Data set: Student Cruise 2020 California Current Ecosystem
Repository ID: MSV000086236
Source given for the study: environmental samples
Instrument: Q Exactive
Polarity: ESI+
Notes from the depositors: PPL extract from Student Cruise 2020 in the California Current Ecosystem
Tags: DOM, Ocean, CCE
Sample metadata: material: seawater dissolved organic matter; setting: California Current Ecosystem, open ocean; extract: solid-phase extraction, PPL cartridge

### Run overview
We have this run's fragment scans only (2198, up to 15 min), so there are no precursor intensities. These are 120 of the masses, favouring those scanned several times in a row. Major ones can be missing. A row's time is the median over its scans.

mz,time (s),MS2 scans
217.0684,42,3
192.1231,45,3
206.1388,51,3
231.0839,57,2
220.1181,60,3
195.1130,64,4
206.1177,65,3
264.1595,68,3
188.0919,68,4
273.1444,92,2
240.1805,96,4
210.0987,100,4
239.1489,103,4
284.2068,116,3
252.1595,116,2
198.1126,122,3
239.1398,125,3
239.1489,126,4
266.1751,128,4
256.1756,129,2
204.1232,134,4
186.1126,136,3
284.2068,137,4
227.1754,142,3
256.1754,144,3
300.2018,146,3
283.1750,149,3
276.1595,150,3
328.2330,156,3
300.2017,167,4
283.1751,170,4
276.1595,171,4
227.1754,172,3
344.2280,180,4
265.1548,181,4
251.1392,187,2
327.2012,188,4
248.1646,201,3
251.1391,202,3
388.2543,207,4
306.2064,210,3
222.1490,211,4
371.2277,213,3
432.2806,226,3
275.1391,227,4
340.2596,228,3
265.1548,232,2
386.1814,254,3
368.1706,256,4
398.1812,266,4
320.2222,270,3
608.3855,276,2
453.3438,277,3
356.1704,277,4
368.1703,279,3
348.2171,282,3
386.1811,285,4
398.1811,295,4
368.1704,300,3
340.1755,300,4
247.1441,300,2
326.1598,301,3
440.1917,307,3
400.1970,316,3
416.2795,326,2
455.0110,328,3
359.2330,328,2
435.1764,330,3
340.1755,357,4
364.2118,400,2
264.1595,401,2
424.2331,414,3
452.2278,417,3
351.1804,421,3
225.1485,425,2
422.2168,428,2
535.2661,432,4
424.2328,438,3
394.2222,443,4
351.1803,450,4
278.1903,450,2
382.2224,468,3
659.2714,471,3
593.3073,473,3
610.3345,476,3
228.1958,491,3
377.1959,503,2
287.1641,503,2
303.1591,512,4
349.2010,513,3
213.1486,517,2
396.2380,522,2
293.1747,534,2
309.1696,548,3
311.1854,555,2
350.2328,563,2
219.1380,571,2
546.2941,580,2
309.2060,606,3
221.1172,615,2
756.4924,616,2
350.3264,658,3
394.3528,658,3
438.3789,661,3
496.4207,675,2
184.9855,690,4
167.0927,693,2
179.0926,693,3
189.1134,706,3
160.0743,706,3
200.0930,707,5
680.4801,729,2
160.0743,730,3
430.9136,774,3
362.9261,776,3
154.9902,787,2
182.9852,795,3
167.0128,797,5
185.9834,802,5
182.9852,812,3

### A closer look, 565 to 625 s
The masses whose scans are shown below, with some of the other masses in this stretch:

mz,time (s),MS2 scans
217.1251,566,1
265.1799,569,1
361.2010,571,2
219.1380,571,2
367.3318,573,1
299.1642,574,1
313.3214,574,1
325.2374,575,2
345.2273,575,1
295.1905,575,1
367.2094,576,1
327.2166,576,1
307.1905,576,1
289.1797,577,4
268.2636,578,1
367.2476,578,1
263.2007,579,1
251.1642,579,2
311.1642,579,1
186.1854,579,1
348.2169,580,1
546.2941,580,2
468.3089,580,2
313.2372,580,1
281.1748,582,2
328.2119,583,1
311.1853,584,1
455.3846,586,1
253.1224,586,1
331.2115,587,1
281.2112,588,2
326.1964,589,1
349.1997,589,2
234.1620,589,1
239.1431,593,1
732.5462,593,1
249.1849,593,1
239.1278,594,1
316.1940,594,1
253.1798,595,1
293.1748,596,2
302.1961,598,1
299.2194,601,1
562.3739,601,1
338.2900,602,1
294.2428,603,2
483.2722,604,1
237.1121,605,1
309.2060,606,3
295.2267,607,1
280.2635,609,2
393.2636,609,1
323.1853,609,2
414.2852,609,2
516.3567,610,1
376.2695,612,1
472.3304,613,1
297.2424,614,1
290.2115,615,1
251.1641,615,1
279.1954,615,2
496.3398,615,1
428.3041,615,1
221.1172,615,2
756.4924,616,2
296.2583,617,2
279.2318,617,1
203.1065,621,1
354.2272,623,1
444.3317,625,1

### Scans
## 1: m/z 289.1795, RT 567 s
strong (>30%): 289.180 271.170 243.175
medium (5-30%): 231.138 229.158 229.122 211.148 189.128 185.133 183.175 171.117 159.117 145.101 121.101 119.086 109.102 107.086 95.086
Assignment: Composition C18H25O3+; not identified further. Estimated probability 0.97.
Possible structures for C18H24O3 [M+H]+ (probability):
  CC(=O)C=CC=C(C)C=CC1=C(C)C(=O)C(O)CC1(C)C: 15%
  not listed: 85%

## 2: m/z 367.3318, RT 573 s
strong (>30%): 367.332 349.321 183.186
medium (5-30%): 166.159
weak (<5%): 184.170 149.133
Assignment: Composition C22H43N2O2+; not identified further. Estimated probability 0.98. Class: Lactams.

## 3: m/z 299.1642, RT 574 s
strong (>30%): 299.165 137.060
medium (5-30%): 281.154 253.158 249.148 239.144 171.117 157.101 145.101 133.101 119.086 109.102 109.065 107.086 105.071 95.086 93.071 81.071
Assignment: Composition C19H23O3+; not identified further. Estimated probability 1.00.

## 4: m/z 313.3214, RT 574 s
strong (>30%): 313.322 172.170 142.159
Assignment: Fragments: 172.170 C10H22NO+, 142.159 C9H20N+. C19H41N2O+; most likely C19H40N2O as [M+H]+. No structure assigned. Estimated probability 1.00. Class: Carboxylic acids and derivatives.
Possible structures for C19H40N2O [M+H]+ (probability):
  CCCCCCCCNCCC(=O)NCCCCCCCC (in silico): 10%
  not listed: 90%

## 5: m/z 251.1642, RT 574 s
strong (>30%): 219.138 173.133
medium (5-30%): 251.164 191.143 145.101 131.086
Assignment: Composition C15H23O3+; not identified further. Estimated probability 1.00.

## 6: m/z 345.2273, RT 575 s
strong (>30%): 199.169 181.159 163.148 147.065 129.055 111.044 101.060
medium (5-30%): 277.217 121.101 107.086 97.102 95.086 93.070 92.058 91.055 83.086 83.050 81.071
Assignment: C18H33O6+; most likely C18H32O6 as [M+H]+. No structure assigned. Estimated probability 0.90.

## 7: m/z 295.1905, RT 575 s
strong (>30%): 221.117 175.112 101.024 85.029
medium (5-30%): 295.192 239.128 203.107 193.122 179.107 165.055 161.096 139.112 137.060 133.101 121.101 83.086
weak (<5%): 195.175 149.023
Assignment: C17H27O4+; most likely C17H26O4 as [M+H]+. No structure assigned. Estimated probability 0.87.

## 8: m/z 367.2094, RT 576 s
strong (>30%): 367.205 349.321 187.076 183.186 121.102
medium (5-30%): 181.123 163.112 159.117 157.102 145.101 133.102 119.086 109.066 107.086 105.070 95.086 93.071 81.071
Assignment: Appears at about the same time as scan 6, and together they fit one molecule, C18H32O6, as [M+H]+ there and [M+Na]+ here. The ion is then C18H32NaO6+.

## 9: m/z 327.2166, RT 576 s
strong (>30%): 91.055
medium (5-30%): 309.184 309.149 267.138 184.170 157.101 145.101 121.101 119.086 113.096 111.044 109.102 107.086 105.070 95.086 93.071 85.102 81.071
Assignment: Appears at about the same time as scan 6, and together they fit one molecule, C18H32O6, as [M+H]+ there and [M+H-H2O]+ here. The ion is then C18H31O5+.

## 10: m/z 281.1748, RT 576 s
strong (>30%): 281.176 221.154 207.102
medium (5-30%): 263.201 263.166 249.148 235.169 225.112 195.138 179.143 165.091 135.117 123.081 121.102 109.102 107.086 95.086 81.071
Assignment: Composition C16H25O4+; not identified further. Estimated probability 1.00.

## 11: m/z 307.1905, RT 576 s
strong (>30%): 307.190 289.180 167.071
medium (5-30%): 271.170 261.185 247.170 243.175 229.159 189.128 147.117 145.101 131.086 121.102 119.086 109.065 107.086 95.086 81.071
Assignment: Composition C18H27O4+; not identified further. Estimated probability 1.00.

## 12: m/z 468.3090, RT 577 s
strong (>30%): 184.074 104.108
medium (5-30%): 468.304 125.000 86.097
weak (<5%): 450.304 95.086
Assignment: Assigned ions: 184.074 C5H15NO4P+, 125.000 C2H6O4P+, 104.108 C5H14NO+, 95.086 C7H11+, 86.097 C5H12N+. lysophosphatidylcholine; LPC 14:0; C22H46NO7P; [M+H]+.

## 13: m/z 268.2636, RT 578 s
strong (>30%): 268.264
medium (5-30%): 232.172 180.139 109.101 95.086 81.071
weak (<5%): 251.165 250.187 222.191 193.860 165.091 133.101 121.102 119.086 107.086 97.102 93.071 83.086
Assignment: Best ion formula, uncertain: C17H34NO+. Estimated probability 0.81.

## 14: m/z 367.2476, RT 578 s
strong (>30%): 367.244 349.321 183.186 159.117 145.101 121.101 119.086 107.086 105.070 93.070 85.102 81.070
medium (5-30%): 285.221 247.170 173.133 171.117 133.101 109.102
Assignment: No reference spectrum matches. Formula: undetermined. Low-mass fragments fit 159.117 C12H15+, 119.086 C9H11+, 107.086 C8H11+, 93.070 C7H9+, 85.102 C6H13+.

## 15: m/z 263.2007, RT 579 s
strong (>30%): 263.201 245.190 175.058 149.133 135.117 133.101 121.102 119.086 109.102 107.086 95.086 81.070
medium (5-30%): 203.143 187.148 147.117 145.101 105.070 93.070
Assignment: Composition C17H27O2+; not identified further. Estimated probability 1.00.

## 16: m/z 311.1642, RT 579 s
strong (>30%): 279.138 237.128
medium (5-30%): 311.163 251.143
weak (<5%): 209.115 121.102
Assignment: Composition C20H23O3+; not identified further. Estimated probability 1.00.

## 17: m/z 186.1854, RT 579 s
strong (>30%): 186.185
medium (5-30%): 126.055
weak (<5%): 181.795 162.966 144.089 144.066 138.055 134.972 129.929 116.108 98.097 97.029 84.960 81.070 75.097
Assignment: Best ion formula, uncertain: C11H24NO+. The call may need more than this one scan.

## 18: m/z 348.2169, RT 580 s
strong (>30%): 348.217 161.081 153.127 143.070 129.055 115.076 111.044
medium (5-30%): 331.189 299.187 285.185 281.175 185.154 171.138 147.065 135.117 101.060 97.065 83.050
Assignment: Composition C20H30NO4+; not identified further. Estimated probability 0.99.

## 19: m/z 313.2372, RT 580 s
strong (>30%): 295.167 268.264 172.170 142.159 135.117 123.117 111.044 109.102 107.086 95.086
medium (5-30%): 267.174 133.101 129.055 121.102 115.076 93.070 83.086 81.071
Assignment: C18H33O4+; most likely C18H32O4 as [M+H]+. No structure assigned. Estimated probability 0.74.

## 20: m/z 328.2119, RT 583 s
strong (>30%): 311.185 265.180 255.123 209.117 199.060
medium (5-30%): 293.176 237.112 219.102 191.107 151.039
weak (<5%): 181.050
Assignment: C17H30NO5+; most likely C17H26O5 as [M+NH4]+. No structure assigned. Estimated probability 0.95.

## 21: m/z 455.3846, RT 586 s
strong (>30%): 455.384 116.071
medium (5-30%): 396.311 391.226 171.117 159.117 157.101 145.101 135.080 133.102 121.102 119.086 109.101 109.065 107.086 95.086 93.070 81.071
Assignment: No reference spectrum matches. Tentative formulas, best first: C26H51N2O4+ 0.80. If right, neutral C26H50N2O4, [M+H]+. Precursor loses C3H9N to 396.311. Low-mass fragments fit 119.086 C9H11+, 116.071 C5H10NO2+, 109.101 C8H13+, 95.086 C7H11+, 81.071 C6H9+.

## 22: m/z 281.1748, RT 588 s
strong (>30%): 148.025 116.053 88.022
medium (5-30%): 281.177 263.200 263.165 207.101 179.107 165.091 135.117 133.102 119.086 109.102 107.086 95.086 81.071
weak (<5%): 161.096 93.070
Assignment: Assigned ions: 263.165 C16H23O3+, 95.086 C7H11+. Composition C16H25O4+; not identified further. Much of the strong signal is not assigned to this ion.

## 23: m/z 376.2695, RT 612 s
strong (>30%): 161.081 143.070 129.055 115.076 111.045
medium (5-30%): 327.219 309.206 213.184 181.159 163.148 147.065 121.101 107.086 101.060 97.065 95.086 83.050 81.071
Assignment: C19H38NO6+; most likely C19H34O6 as [M+NH4]+. No structure assigned. Estimated probability 0.99. Class: Fatty Acyls.

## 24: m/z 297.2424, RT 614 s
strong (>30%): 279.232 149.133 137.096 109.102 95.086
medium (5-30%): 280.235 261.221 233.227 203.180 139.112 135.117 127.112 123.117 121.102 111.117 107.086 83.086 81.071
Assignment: Composition C18H33O3+; not identified further. Estimated probability 1.00.

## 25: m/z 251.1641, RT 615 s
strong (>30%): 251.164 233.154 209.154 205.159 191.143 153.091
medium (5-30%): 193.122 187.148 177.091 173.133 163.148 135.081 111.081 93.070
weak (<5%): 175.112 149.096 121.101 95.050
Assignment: Peaks explained: 233.154 C15H21O2+, 209.154 C13H21O2+, 205.159 C14H21O+, 193.122 C12H17O2+, 191.143 C13H19O+, 153.091 C9H13O2+. C15H23O3+; most likely C15H22O3 as [M+H]+. No structure assigned. Estimated probability 0.97.

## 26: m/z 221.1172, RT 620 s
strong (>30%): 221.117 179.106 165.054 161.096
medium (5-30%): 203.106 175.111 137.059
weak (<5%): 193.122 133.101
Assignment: Composition C13H17O3+; not identified further. A better scan would help confirm this. Estimated probability 0.98.

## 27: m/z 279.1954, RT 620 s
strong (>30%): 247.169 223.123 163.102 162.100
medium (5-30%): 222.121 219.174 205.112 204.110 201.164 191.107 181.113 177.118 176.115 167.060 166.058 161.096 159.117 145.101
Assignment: Composition C17H27O3+; not identified further. A better scan would help confirm this. Estimated probability 0.97.

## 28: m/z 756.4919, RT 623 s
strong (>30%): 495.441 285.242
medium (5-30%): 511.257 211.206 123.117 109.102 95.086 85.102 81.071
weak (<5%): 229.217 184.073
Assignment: Fragment formulas: 495.441 C31H59O4+, 285.242 C17H33O3+. SQDG 14:0_14:0, C37H70O12S, [M+NH4]+; sulfoquinovosyldiacylglycerol by its class-specific fragments. The spectrum gives chain length, not branching or attachment site.

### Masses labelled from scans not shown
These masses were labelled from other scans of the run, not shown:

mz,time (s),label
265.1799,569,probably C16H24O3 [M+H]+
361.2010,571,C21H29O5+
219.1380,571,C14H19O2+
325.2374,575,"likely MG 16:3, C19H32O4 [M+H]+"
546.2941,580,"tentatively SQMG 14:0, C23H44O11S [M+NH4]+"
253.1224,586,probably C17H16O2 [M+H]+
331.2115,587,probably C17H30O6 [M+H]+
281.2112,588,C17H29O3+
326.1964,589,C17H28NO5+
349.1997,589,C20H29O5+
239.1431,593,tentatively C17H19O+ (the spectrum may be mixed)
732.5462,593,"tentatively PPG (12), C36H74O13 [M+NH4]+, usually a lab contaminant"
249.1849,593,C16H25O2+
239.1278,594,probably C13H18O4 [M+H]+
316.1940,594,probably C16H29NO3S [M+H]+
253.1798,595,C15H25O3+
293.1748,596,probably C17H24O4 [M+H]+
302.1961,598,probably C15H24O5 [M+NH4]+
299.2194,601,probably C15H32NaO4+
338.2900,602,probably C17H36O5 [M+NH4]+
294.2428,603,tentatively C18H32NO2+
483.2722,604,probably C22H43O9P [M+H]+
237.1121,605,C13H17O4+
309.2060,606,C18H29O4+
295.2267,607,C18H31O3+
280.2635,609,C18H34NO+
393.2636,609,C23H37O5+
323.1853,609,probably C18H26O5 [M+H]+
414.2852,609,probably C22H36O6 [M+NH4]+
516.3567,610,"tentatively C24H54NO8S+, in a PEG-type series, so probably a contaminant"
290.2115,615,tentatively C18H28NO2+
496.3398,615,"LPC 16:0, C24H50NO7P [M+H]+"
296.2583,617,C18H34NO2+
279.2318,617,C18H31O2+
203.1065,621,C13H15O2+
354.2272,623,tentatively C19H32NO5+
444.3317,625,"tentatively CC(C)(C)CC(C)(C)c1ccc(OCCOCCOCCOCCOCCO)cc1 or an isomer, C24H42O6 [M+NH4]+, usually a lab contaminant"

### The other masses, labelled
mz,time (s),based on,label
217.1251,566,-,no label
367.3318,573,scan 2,C22H43N2O2+
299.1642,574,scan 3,C19H23O3+
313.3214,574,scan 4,probably C19H40N2O [M+H]+
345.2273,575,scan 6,probably C18H32O6 [M+H]+
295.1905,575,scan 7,probably C17H26O4 [M+H]+
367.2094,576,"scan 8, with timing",probably [M+Na]+ of the molecule that gives 345.2273 (C18H32O6)
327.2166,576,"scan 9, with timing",probably [M+H-H2O]+ of the molecule that gives 345.2273 (C18H32O6)
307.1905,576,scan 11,C18H27O4+
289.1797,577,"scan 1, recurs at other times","C18H25O3+ (perhaps background, or a peak's tail)"
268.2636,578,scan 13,tentatively C17H34NO+
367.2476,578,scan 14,no label
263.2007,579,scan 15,C17H27O2+
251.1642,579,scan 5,C15H23O3+
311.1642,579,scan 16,C20H23O3+
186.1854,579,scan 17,tentatively C11H24NO+
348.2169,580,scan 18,C20H30NO4+
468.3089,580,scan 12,"LPC 14:0, C22H46NO7P [M+H]+"
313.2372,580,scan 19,probably C18H32O4 [M+H]+
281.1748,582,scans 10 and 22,C16H25O4+
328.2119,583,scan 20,probably C17H26O5 [M+NH4]+
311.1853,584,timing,probably [M+H]+ of the molecule that gives 328.2119 (C17H26O5)
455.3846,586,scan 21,no label
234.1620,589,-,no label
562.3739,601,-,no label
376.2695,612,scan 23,probably C19H34O6 [M+NH4]+
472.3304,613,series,"likely an ethoxylated polymer, in a series 44.026 Da apart in neutral mass"
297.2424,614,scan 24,C18H33O3+
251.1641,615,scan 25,probably C15H22O3 [M+H]+
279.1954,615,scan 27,probably C17H27O3+
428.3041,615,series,"likely an ethoxylated polymer, in a series 44.026 Da apart in neutral mass"
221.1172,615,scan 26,probably C13H17O3+
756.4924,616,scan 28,"SQDG 14:0_14:0, C37H70O12S [M+NH4]+"

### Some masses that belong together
- At 575 s, 3 masses probably come from one molecule, C18H32O6: 345.2273 [M+H]+, 367.2094 [M+Na]+ and 327.2166 [M+H-H2O]+.
- At 583 s, 2 masses probably come from one molecule, C17H26O5: 328.2119 [M+NH4]+ and 311.1853 [M+H]+.